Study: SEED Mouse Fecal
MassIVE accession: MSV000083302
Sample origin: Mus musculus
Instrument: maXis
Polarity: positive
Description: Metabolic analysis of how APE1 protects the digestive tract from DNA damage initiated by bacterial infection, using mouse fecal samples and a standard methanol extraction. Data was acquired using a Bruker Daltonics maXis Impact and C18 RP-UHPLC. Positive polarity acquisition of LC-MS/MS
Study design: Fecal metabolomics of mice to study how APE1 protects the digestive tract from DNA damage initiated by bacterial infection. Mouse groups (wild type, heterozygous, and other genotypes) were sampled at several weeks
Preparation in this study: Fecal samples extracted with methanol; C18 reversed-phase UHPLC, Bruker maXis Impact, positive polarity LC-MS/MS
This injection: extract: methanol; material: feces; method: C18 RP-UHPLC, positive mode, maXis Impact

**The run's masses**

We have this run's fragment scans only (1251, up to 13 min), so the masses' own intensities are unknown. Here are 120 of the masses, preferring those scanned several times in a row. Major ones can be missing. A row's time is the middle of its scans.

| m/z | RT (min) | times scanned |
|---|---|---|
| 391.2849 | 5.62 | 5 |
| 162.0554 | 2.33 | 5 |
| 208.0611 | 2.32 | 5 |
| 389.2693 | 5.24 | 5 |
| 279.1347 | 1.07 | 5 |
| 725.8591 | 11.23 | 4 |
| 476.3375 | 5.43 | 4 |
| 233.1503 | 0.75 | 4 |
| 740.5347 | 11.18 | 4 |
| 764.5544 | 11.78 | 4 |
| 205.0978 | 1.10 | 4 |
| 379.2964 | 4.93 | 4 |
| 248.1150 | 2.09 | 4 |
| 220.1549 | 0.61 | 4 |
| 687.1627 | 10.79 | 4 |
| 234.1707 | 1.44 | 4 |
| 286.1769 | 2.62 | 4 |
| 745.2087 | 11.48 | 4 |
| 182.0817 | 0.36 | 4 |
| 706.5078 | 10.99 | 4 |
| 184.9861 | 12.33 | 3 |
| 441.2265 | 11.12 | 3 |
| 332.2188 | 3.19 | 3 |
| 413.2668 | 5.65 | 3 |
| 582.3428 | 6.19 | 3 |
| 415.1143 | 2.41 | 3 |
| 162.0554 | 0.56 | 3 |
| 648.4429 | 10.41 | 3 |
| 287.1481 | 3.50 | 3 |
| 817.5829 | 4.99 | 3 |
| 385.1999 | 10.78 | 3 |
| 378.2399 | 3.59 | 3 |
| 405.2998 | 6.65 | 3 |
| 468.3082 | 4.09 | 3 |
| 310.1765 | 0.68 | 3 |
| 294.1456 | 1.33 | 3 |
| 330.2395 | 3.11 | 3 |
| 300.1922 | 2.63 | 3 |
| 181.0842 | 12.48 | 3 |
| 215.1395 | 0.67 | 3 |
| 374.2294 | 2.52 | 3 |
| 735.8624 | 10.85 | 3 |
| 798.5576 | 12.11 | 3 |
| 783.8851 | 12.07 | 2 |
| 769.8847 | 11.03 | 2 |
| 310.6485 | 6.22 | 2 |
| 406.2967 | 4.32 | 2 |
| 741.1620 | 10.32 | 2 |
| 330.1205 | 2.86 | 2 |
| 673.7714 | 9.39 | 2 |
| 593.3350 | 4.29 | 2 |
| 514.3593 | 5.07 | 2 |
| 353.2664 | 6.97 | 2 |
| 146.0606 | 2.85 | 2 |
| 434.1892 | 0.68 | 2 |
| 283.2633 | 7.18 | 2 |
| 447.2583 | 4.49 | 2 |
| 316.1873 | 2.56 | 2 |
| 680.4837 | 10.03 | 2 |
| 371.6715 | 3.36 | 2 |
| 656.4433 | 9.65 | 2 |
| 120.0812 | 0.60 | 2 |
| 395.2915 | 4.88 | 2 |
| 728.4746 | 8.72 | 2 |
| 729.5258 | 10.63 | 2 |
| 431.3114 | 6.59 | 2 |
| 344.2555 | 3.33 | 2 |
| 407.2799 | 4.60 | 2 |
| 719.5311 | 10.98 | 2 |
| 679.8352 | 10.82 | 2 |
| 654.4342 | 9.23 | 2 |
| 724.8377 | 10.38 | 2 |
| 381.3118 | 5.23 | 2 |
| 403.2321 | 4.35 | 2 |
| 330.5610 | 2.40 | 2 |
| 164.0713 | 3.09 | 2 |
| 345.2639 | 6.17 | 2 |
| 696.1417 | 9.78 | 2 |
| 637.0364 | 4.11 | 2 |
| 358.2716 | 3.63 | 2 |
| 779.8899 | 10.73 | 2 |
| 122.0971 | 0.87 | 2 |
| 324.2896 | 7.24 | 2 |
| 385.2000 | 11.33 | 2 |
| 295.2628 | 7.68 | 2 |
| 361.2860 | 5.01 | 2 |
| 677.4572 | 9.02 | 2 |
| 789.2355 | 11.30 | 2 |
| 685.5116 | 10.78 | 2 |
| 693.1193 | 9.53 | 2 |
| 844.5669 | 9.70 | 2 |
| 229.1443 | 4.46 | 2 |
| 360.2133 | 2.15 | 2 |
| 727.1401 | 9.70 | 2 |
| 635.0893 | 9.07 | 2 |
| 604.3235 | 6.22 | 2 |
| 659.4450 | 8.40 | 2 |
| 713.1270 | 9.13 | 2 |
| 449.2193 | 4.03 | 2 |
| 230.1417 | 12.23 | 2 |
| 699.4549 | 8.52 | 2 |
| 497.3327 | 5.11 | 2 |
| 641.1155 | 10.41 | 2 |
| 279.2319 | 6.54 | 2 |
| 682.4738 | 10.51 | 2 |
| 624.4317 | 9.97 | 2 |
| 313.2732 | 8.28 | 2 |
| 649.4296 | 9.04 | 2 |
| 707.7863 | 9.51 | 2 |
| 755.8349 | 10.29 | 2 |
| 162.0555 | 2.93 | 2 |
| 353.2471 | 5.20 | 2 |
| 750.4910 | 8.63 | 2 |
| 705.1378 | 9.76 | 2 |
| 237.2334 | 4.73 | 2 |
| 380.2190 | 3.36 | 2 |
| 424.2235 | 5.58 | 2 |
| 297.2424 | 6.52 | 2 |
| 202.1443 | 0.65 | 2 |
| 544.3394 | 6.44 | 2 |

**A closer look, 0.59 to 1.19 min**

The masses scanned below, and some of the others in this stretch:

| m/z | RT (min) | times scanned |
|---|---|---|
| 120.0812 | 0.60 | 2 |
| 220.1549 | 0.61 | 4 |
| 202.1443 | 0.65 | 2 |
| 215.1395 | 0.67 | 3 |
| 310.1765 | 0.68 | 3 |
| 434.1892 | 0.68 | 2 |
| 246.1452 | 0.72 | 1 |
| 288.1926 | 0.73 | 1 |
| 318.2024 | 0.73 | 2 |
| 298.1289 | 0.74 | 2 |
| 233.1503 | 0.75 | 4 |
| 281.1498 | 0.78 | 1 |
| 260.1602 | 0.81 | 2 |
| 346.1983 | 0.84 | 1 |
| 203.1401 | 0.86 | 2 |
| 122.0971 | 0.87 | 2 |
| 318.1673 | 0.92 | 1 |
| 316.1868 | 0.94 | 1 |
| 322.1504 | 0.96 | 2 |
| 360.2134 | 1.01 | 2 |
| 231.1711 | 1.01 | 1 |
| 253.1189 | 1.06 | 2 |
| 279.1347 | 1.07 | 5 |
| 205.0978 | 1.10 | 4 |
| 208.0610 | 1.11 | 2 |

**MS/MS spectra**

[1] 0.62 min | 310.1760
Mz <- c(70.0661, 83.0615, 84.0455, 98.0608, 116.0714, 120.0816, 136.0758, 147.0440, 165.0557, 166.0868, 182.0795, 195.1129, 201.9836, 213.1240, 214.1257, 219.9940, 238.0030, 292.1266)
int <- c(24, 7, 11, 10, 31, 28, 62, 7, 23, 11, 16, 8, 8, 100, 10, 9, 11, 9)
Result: Likely Pro-Pro-Pro, O=C(O)C1CCCN1C(=O)C1CCCN1C(=O)C1CCCN1 or a close isomer (C15H23N3O4, [M+H]+). Likely class: Polypeptides.
Fragment ions: 70.0661 = C4H8N+ | 83.0615 = C4H7N2+ | 84.0455 = C4H6NO+ | 98.0608 = C5H8NO+ | 116.0714 = C5H10NO2+ | 120.0816 = C8H10N+ | 136.0758 = C8H10NO+ | 147.0440 = C9H7O2+ | 165.0557 = C9H9O3+ | 166.0868 = C9H12NO2+ | 195.1129 = C10H15N2O2+ | 213.1240 = C10H17N2O3+

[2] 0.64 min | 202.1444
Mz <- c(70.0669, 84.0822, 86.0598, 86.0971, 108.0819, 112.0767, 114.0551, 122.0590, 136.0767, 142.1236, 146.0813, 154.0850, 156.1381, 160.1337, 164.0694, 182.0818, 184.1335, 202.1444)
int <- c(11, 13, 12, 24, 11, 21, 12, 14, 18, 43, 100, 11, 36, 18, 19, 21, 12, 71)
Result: Composition C10H20NO3+; not identified further.
Fragment ions: 84.0822 = C5H10N+ | 86.0598 = C4H8NO+ | 86.0971 = C5H12N+ | 108.0819 = C7H10N+ | 112.0767 = C6H10NO+ | 114.0551 = C5H8NO2+ | 136.0767 = C8H10NO+ | 142.1236 = C8H16NO+ | 146.0813 = C6H12NO3+ | 156.1381 = C9H18NO+ | 160.1337 = C8H18NO2+ | 184.1335 = C10H18NO2+ | 202.1444 = precursor

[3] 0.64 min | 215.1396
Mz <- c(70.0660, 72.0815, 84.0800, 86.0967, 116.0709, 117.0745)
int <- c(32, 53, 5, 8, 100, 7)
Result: Level 2: Valylproline | C10H18N2O3 | [M+H]+ | CC(C)C(N)C(=O)N1CCCC1C(=O)O. Class: Organic acids and derivatives / Carboxylic acids and derivatives.
Fragment ions: 70.0660 = C4H8N+ pyrrolinium (proline/pyrrolidine immonium) | 72.0815 = C4H10N+ valine immonium | 84.0800 = C5H10N+ | 86.0967 = C5H12N+ | 116.0709 = C5H10NO2+ (piece *N1CCCC1C(=O)O)

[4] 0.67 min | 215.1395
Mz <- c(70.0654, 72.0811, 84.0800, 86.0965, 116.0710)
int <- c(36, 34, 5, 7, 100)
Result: Valylproline, C10H18N2O3, [M+H]+, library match (level 2). SMILES CC(C)C(N)C(=O)N1CCCC1C(=O)O.
Fragment ions: 70.0654 = C4H8N+ pyrrolinium (proline/pyrrolidine immonium) | 72.0811 = C4H10N+ valine immonium | 84.0800 = C5H10N+ | 86.0965 = C5H12N+ | 116.0710 = C5H10NO2+ (piece *N1CCCC1C(=O)O)

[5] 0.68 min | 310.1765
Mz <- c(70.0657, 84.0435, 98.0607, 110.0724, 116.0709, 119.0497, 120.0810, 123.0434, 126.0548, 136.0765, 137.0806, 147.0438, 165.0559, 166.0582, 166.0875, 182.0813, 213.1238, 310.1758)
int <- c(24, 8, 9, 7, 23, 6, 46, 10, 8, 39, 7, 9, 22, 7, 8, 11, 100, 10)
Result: Likely Pro-Pro-Pro, O=C(O)C1CCCN1C(=O)C1CCCN1C(=O)C1CCCN1 or a close isomer (C15H23N3O4, [M+H]+). Likely class: Polypeptides.
Fragment ions: 70.0657 = C4H8N+ | 84.0435 = C4H6NO+ | 98.0607 = C5H8NO+ | 110.0724 = C5H8N3+ | 116.0709 = C5H10NO2+ | 119.0497 = C8H7O+ | 120.0810 = C8H10N+ | 126.0548 = C6H8NO2+ | 136.0765 = C8H10NO+ | 147.0438 = C9H7O2+ | 165.0559 = C9H9O3+ | 166.0875 = C9H12NO2+ | 182.0813 = C9H12NO3+ | 213.1238 = C10H17N2O3+ | 310.1758 = precursor

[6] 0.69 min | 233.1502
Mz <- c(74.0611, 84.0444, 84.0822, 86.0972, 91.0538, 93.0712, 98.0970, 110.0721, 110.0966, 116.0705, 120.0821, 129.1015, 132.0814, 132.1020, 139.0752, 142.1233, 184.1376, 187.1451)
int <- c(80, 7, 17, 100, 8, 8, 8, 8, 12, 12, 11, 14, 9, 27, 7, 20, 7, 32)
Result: [M+H]+ of C10H20N2O4; a weak lead is Threonylleucine, CC(C)CC(NC(=O)C(N)C(C)O)C(=O)O or something close to it. Likely class: Carboxylic acids and derivatives.
Chance of each structure for C10H20N2O4 [M+H]+: Threonylleucine, CC(C)CC(NC(=O)C(N)C(C)O)C(=O)O 0.48 | Thr-Ile, CCC(C)C(NC(=O)C(N)C(C)O)C(=O)O 0.07 | not listed 0.45
Fragment ions: 74.0611 = C3H8NO+ | 84.0444 = C4H6NO+ | 84.0822 = C5H10N+ | 86.0972 = C5H12N+ | 91.0538 = C7H7+ | 93.0712 = C7H9+ | 98.0970 = C6H12N+ | 110.0966 = C7H12N+ | 116.0705 = C5H10NO2+ | 120.0821 = C8H10N+ | 132.0814 = C9H10N+ | 132.1020 = C6H14NO2+ | 139.0752 = C8H11O2+ | 142.1233 = C8H16NO+ | 187.1451 = C9H19N2O2+

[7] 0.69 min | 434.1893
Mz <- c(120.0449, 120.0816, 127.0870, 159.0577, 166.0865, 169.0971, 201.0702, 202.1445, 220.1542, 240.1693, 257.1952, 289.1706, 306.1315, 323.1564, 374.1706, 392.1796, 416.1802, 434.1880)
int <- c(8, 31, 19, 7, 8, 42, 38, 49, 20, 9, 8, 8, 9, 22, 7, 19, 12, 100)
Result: Likely formula C17H31N5O4S2 ([M+H]+, ion C17H32N5O4S2+). This scan alone may not settle the call.
Fragment ions: 120.0449 = C7H6NO+ | 120.0816 = C8H10N+ | 127.0870 = C6H11N2O+ | 166.0865 = C9H12NO2+ | 169.0971 = C8H13N2O2+ | 202.1445 = C10H20NO3+ | 220.1542 = C10H22NO4+ | 240.1693 = C7H22N5O4+ | 289.1706 = C12H25N4O2S+ | 306.1315 = C12H24N3O2S2+ | 374.1706 = C15H28N5O2S2+ | 392.1796 = C15H30N5O3S2+ | 416.1802 = C17H30N5O3S2+ | 434.1880 = precursor

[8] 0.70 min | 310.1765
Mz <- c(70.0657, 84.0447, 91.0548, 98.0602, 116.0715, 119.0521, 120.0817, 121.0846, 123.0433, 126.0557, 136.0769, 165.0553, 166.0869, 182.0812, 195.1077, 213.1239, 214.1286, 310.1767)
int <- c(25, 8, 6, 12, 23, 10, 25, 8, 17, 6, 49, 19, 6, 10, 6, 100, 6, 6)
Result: [M+H]+ of C15H23N3O4; a weak lead is Pro-Pro-Pro, O=C(O)C1CCCN1C(=O)C1CCCN1C(=O)C1CCCN1 or something close to it. Likely class: Polypeptides. This scan alone may not settle the call.
Fragment ions: 70.0657 = C4H8N+ | 84.0447 = C4H6NO+ | 91.0548 = C7H7+ | 98.0602 = C5H8NO+ | 116.0715 = C5H10NO2+ | 120.0817 = C8H10N+ | 123.0433 = C5H5N3O+• | 126.0557 = C6H8NO2+ | 136.0769 = C8H10NO+ | 165.0553 = C9H9O3+ | 166.0869 = C9H12NO2+ | 182.0812 = C9H12NO3+ | 213.1239 = C10H17N2O3+ | 310.1767 = precursor

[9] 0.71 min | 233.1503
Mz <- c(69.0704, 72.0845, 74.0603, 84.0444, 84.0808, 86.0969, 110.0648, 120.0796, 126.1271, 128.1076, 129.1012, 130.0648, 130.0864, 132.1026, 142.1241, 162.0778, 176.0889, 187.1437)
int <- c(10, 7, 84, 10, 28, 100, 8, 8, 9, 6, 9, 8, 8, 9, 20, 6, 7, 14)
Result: Likely formula C10H20N2O4 ([M+H]+, ion C10H21N2O4+). Likely class: Carboxylic acids and derivatives.
Chance of each structure for C10H20N2O4 [M+H]+: Thr-Ile, CCC(C)C(NC(=O)C(N)C(C)O)C(=O)O 0.18 | Threonylleucine, CC(C)CC(NC(=O)C(N)C(C)O)C(=O)O 0.06 | not listed 0.76
Fragment ions: 69.0704 = C5H9+ | 74.0603 = C3H8NO+ | 84.0444 = C4H6NO+ | 84.0808 = C5H10N+ | 86.0969 = C5H12N+ | 126.1271 = C8H16N+ | 128.1076 = C7H14NO+ | 130.0648 = C9H8N+ | 130.0864 = C6H12NO2+ | 132.1026 = C6H14NO2+ | 142.1241 = C8H16NO+ | 162.0778 = C6H12NO4+ | 187.1437 = C9H19N2O2+

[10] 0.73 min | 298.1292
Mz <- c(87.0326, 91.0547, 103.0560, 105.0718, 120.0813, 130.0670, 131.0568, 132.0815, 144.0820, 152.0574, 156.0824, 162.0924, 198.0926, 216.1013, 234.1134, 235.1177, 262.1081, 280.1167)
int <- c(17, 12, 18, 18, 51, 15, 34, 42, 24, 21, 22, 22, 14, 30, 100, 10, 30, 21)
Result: Likely formula C14H19NO6 ([M+H]+, ion C14H20NO6+). Likely class: Carboxylic acids and derivatives.
Chance of each structure for C14H19NO6 [M+H]+: O=C(O)C(Cc1ccccc1)NCC1(O)OCC(O)C1O 0.28 | O=CC(NC(Cc1ccccc1)C(=O)O)C(O)C(O)CO (in silico) 0.05 | O=C(O)C(Cc1ccccc1)N=CC(O)C(O)C(O)CO (in silico) 0.03 | not listed 0.64
Fragment ions: 91.0547 = C7H7+ | 120.0813 = C8H10N+ | 132.0815 = C9H10N+ | 144.0820 = C10H10N+ | 156.0824 = C11H10N+ | 162.0924 = C10H12NO+ | 198.0926 = C13H12NO+ | 216.1013 = C13H14NO2+ | 234.1134 = C13H16NO3+ | 262.1081 = C14H16NO4+

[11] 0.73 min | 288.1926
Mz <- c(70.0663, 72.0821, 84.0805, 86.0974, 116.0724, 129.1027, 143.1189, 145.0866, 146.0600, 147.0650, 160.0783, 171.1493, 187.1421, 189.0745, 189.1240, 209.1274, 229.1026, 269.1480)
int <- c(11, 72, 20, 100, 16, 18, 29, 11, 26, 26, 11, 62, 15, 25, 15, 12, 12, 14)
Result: Small ions: 86.0974 C5H12N+, 84.0805 C5H10N+, 72.0821 C4H10N+, 70.0663 C4H8N+. Formula candidates: C13H26N3O4+, score 0.31.

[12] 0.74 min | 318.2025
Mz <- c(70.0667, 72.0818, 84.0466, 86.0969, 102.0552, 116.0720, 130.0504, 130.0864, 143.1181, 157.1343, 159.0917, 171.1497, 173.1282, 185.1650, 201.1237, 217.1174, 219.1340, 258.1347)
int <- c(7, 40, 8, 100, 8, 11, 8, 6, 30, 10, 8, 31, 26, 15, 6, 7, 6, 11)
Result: Likely formula C14H27N3O5 ([M+H]+, ion C14H28N3O5+). Likely class: Polypeptides.
Fragment ions: 72.0818 = C4H10N+ | 86.0969 = C5H12N+ | 102.0552 = C4H8NO2+ | 116.0720 = C5H10NO2+ | 130.0504 = C5H8NO3+ | 130.0864 = C6H12NO2+ | 143.1181 = C7H15N2O+ | 157.1343 = C8H17N2O+ | 159.0917 = C10H11N2+ | 171.1497 = C9H19N2O+ | 173.1282 = C8H17N2O2+ | 185.1650 = C10H21N2O+ | 201.1237 = C9H17N2O3+ | 219.1340 = C9H19N2O4+ | 258.1347 = C12H20NO5+

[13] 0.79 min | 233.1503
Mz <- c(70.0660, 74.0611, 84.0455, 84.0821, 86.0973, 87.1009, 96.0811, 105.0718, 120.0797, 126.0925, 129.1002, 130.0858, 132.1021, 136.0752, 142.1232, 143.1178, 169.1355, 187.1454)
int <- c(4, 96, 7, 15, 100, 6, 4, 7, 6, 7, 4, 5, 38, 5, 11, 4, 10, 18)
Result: [M+H]+ of C10H20N2O4. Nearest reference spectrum Threonylleucine, CC(C)CC(NC(=O)C(N)C(C)O)C(=O)O; the fit is partial, so an isomer is as likely. Could also be Thr-Ile (CCC(C)C(NC(=O)C(N)C(C)O)C(=O)O). Class: Organic acids and derivatives > Carboxylic acids and derivatives.
Fragment ions: 74.0611 = C3H8NO+ | 84.0455 = C4H6NO+ | 84.0821 = C5H10N+ | 86.0973 = C5H12N+ | 132.1021 = C6H14NO2+ | 142.1232 = C8H16NO+ | 143.1178 = C7H15N2O+ | 187.1454 = C9H19N2O2+

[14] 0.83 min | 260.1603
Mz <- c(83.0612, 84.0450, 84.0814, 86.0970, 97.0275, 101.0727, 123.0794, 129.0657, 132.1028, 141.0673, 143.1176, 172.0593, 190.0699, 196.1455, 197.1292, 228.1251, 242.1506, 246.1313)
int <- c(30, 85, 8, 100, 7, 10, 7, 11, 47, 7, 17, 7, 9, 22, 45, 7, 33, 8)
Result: [M+H]+ of C11H21N3O4; a weak lead is Gln-Leu, CC(C)CC(NC(=O)C(N)CCC(N)=O)C(=O)O or something close to it. Likely class: Carboxylic acids and derivatives.
Fragment ions: 83.0612 = C4H7N2+ | 84.0450 = C4H6NO+ | 84.0814 = C5H10N+ | 86.0970 = C5H12N+ | 129.0657 = C5H9N2O2+ | 132.1028 = C6H14NO2+ | 141.0673 = C6H9N2O2+ | 143.1176 = C7H15N2O+ | 196.1455 = C10H18N3O+ | 197.1292 = C10H17N2O2+ | 242.1506 = C11H20N3O3+

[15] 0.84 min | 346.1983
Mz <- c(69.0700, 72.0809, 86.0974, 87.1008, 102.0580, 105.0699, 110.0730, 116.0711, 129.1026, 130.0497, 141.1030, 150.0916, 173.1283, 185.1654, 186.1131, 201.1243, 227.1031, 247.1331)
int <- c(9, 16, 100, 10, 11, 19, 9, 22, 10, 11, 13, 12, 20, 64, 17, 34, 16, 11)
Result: Likely formula C15H27N3O6 ([M+H]+, ion C15H28N3O6+).
Fragment ions: 69.0700 = C5H9+ | 72.0809 = C4H10N+ | 86.0974 = C5H12N+ | 105.0699 = C8H9+ | 116.0711 = C5H10NO2+ | 129.1026 = C6H13N2O+ | 130.0497 = C5H8NO3+ | 141.1030 = C7H13N2O+ | 150.0916 = C9H12NO+ | 173.1283 = C8H17N2O2+ | 185.1654 = C10H21N2O+ | 186.1131 = C9H16NO3+ | 201.1243 = C9H17N2O3+ | 227.1031 = C10H15N2O4+ | 247.1331 = C13H17N3O2+•

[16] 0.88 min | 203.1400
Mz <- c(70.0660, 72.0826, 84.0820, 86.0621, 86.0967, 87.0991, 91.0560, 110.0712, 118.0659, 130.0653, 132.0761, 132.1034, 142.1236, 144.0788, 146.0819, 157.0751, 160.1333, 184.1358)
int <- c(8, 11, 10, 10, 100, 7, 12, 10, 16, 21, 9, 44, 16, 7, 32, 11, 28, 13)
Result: Likely formula C9H18N2O3 ([M+H]+, ion C9H19N2O3+).
Chance of each structure for C9H18N2O3 [M+H]+: Ala-Ile, CCC(C)C(NC(=O)C(C)N)C(=O)O 0.10 | Ala-Leu, CC(C)CC(NC(=O)C(C)N)C(=O)O 0.04 | not listed 0.86
Fragment ions: 70.0660 = C4H8N+ | 84.0820 = C5H10N+ | 86.0967 = C5H12N+ | 118.0659 = C8H8N+ | 132.1034 = C6H14NO2+ | 142.1236 = C8H16NO+ | 146.0819 = C6H12NO3+ | 160.1333 = C8H18NO2+

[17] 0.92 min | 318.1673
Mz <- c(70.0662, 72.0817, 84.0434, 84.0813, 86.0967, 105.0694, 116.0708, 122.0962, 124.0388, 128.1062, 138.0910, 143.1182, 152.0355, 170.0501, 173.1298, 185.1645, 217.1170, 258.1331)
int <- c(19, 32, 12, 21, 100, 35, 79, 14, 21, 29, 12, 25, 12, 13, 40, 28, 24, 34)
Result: Likely formula C13H23N3O6 ([M+H]+, ion C13H24N3O6+). This scan alone may not settle the call.
Chance of each structure for C13H23N3O6 [M+H]+: Asp-Leu-Ala, CC(C)CC(NC(=O)C(N)CC(=O)O)C(=O)NC(C)C(=O)O 0.06 | Asp-Ile-Ala, CCC(C)C(NC(=O)C(N)CC(=O)O)C(=O)NC(C)C(=O)O 0.06 | not listed 0.88
Fragment ions: 70.0662 = C4H8N+ | 72.0817 = C4H10N+ | 84.0813 = C5H10N+ | 86.0967 = C5H12N+ | 105.0694 = C8H9+ | 116.0708 = C5H10NO2+ | 122.0962 = C8H12N+ | 124.0388 = C6H6NO2+ | 138.0910 = C8H12NO+ | 143.1182 = C7H15N2O+ | 152.0355 = C7H6NO3+ | 173.1298 = C8H17N2O2+ | 185.1645 = C10H21N2O+ | 258.1331 = C12H20NO5+

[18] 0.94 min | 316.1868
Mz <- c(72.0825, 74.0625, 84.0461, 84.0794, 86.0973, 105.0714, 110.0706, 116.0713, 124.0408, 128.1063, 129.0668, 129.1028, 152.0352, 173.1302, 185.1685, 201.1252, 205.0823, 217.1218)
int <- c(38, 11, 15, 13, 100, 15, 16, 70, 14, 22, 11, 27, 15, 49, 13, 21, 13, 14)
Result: Likely formula C14H25N3O5 ([M+H]+, ion C14H26N3O5+).
Chance of each structure for C14H25N3O5 [M+H]+: Val-Thr-Pro, CC(C)C(N)C(=O)NC(C(=O)N1CCCC1C(=O)O)C(C)O 0.08 | Thr-Val-Pro, CC(C)C(NC(=O)C(N)C(C)O)C(=O)N1CCCC1C(=O)O 0.06 | Ser-Ile-Pro, CCC(C)C(NC(=O)C(N)CO)C(=O)N1CCCC1C(=O)O 0.04 | Ser-Leu-Pro, CC(C)CC(NC(=O)C(N)CO)C(=O)N1CCCC1C(=O)O 0.04 | Leu-Ser-Pro, CC(C)CC(N)C(=O)NC(CO)C(=O)N1CCCC1C(=O)O 0.03 | not listed 0.75
Fragment ions: 86.0973 = C5H12N+ | 105.0714 = C8H9+ | 110.0706 = C5H8N3+ | 116.0713 = C5H10NO2+ | 124.0408 = C6H6NO2+ | 128.1063 = C7H14NO+ | 129.0668 = C5H9N2O2+ | 129.1028 = C6H13N2O+ | 152.0352 = C7H6NO3+ | 173.1302 = C8H17N2O2+ | 201.1252 = C9H17N2O3+ | 205.0823 = C7H13N2O5+ | 217.1218 = C12H15N3O+•

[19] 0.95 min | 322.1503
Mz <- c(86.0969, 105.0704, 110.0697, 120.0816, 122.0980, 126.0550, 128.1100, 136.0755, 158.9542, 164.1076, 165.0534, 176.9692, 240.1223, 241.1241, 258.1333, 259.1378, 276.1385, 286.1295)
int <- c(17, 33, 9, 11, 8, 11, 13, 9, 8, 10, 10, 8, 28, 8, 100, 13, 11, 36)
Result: Composition C13H24NO8+; not identified further.
Fragment ions: 86.0969 = C5H12N+ | 105.0704 = C8H9+ | 120.0816 = C8H10N+ | 122.0980 = C8H12N+ | 126.0550 = C6H8NO2+ | 136.0755 = C8H10NO+ | 164.1076 = C10H14NO+ | 240.1223 = C12H18NO4+ | 258.1333 = C12H20NO5+ | 286.1295 = C13H20NO6+

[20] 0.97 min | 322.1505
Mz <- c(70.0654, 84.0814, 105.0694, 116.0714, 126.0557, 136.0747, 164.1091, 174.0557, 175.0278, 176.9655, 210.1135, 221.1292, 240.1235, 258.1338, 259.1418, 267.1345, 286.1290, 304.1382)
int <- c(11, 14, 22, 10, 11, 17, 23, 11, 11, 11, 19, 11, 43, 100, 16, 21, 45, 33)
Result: Likely formula C13H23NO8 ([M+H]+, ion C13H24NO8+).
Fragment ions: 70.0654 = C4H8N+ | 84.0814 = C5H10N+ | 105.0694 = C8H9+ | 116.0714 = C5H10NO2+ | 126.0557 = C6H8NO2+ | 174.0557 = C10H8NO2+ | 175.0278 = C9H5NO3+• | 210.1135 = C11H16NO3+ | 240.1235 = C12H18NO4+ | 258.1338 = C12H20NO5+ | 286.1290 = C13H20NO6+ | 304.1382 = C13H22NO7+

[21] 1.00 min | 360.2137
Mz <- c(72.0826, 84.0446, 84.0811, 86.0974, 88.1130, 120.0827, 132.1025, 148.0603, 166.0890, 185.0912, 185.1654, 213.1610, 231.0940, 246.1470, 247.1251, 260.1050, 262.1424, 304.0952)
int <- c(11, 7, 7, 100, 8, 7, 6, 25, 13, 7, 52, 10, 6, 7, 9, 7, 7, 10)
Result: [M+H]+ of C16H29N3O6; a weak lead is Leu-Val-Glu, CC(C)CC(N)C(=O)NC(C(=O)NC(CCC(=O)O)C(=O)O)C(C)C or something close to it.
Chance of each structure for C16H29N3O6 [M+H]+: Leu-Val-Glu, CC(C)CC(N)C(=O)NC(C(=O)NC(CCC(=O)O)C(=O)O)C(C)C 0.07 | Ile-Val-Glu, CCC(C)C(N)C(=O)NC(C(=O)NC(CCC(=O)O)C(=O)O)C(C)C 0.06 | not listed 0.87
Fragment ions: 84.0446 = C4H6NO+ | 84.0811 = C5H10N+ | 86.0974 = C5H12N+ | 88.1130 = C5H14N+ | 132.1025 = C6H14NO2+ | 148.0603 = C5H10NO4+ | 185.1654 = C10H21N2O+ | 213.1610 = C11H21N2O2+

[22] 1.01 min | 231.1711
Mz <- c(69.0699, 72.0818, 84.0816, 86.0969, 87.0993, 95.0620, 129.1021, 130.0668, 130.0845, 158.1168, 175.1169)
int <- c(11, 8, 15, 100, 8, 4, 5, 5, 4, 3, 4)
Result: [M+H]+ of C11H22N2O3; a weak lead is H-Ile-Val-OH, CCC(C)C(N)C(=O)NC(C(=O)O)C(C)C or something close to it. Likely class: Carboxylic acids and derivatives.
Chance of each structure for C11H22N2O3 [M+H]+: H-Ile-Val-OH, CCC(C)C(N)C(=O)NC(C(=O)O)C(C)C 0.49 | Leucylvaline, CC(C)CC(N)C(=O)NC(C(=O)O)C(C)C 0.06 | not listed 0.45
Fragment ions: 69.0699 = C5H9+ | 72.0818 = C4H10N+ | 84.0816 = C5H10N+ | 86.0969 = C5H12N+ | 129.1021 = C6H13N2O+

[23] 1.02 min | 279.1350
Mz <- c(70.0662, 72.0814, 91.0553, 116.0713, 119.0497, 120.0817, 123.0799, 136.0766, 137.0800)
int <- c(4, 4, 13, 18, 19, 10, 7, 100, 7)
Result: Level 3: C14H18N2O4 | [M+H]+ | tyrosyl-proline or isomer | NC(Cc1ccc(O)cc1)C(=O)N1CCCC1C(=O)O.
Fragment ions: 70.0662 = C4H8N+ | 72.0814 = C4H10N+ | 91.0553 = C7H7+ | 116.0713 = C5H10NO2+ | 119.0497 = C8H7O+ | 120.0817 = C8H10N+ | 136.0766 = C8H10NO+

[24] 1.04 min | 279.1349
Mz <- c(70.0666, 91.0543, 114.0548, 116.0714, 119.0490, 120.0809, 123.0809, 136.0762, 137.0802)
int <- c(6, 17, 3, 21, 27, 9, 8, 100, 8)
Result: Tentative: tyrosyl-proline (C14H18N2O4, [M+H]+), NC(Cc1ccc(O)cc1)C(=O)N1CCCC1C(=O)O, or a close isomer.
Fragment ions: 70.0666 = C4H8N+ | 91.0543 = C7H7+ | 114.0548 = C5H8NO2+ | 116.0714 = C5H10NO2+ | 119.0490 = C8H7O+ | 120.0809 = C8H10N+ | 136.0762 = C8H10NO+

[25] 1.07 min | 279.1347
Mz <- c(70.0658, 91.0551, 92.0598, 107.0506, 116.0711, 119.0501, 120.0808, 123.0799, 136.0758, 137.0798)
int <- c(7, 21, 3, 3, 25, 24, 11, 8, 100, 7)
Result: Tentative: tyrosyl-proline (C14H18N2O4, [M+H]+), NC(Cc1ccc(O)cc1)C(=O)N1CCCC1C(=O)O, or a close isomer.
Fragment ions: 70.0658 = C4H8N+ | 91.0551 = C7H7+ | 116.0711 = C5H10NO2+ | 119.0501 = C8H7O+ | 120.0808 = C8H10N+ | 136.0758 = C8H10NO+

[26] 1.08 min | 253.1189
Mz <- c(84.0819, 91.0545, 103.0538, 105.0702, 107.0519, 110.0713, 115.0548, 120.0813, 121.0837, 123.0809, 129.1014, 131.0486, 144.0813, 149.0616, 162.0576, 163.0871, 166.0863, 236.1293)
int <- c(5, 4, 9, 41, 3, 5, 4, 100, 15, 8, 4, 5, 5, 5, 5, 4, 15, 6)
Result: Likely formula C12H16N2O4 ([M+H]+, ion C12H17N2O4+).
Fragment ions: 84.0819 = C5H10N+ | 103.0538 = C8H7+ | 105.0702 = C8H9+ | 120.0813 = C8H10N+ | 123.0809 = C8H11O+ | 131.0486 = C9H7O+ | 144.0813 = C10H10N+ | 166.0863 = C9H12NO2+

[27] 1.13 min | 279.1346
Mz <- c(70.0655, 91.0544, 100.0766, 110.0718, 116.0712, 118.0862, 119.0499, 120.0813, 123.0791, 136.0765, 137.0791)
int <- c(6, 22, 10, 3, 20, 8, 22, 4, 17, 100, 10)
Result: C14H18N2O4, [M+H]+: tyrosyl-proline or an isomer (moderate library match). NC(Cc1ccc(O)cc1)C(=O)N1CCCC1C(=O)O.
Fragment ions: 70.0655 = C4H8N+ | 91.0544 = C7H7+ | 116.0712 = C5H10NO2+ | 119.0499 = C8H7O+ | 120.0813 = C8H10N+ | 136.0765 = C8H10NO+

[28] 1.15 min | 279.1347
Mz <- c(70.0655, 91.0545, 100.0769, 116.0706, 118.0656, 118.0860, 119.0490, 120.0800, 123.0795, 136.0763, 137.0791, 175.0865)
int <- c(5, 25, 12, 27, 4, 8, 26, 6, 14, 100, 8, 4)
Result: Level 3: C14H18N2O4 | [M+H]+ | tyrosyl-proline or isomer | NC(Cc1ccc(O)cc1)C(=O)N1CCCC1C(=O)O. (Organic acids and derivatives / Carboxylic acids and derivatives).
Fragment ions: 70.0655 = C4H8N+ | 91.0545 = C7H7+ | 116.0706 = C5H10NO2+ | 119.0490 = C8H7O+ | 136.0763 = C8H10NO+

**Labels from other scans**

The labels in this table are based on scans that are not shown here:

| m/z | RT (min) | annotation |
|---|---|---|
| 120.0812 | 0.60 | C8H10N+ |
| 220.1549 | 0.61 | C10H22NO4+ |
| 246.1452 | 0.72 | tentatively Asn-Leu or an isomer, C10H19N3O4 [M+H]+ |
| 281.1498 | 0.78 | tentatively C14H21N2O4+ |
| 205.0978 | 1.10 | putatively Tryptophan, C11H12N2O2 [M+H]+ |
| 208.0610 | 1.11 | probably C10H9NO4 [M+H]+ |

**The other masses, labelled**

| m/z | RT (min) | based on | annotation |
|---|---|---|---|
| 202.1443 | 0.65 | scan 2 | C10H20NO3+ |
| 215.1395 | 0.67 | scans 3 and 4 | putatively Valylproline, C10H18N2O3 [M+H]+ |
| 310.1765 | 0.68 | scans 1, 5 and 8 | likely Pro-Pro-Pro or an isomer, C15H23N3O4 [M+H]+ |
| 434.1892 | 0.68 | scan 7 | probably C17H31N5O4S2 [M+H]+ |
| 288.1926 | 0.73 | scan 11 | unassigned |
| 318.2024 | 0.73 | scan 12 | probably C14H27N3O5 [M+H]+ |
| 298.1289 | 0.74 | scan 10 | probably C14H19NO6 [M+H]+ |
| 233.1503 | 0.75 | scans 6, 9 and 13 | tentatively Threonylleucine or an isomer, C10H20N2O4 [M+H]+ |
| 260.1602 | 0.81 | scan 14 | tentatively Gln-Leu or an isomer, C11H21N3O4 [M+H]+ |
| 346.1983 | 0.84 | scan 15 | probably C15H27N3O6 [M+H]+ |
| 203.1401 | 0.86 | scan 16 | probably C9H18N2O3 [M+H]+ |
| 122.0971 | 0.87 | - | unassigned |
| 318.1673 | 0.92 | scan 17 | probably C13H23N3O6 [M+H]+ |
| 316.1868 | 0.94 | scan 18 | probably C14H25N3O5 [M+H]+ |
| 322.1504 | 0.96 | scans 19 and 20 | probably C13H23NO8 [M+H]+ |
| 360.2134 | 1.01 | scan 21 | tentatively Leu-Val-Glu or an isomer, C16H29N3O6 [M+H]+ |
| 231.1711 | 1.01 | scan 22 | tentatively H-Ile-Val-OH or an isomer, C11H22N2O3 [M+H]+ |
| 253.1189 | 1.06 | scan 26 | probably C12H16N2O4 [M+H]+ |
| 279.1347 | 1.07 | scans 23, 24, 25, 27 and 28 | tentatively tyrosyl-proline or an isomer, C14H18N2O4 [M+H]+ |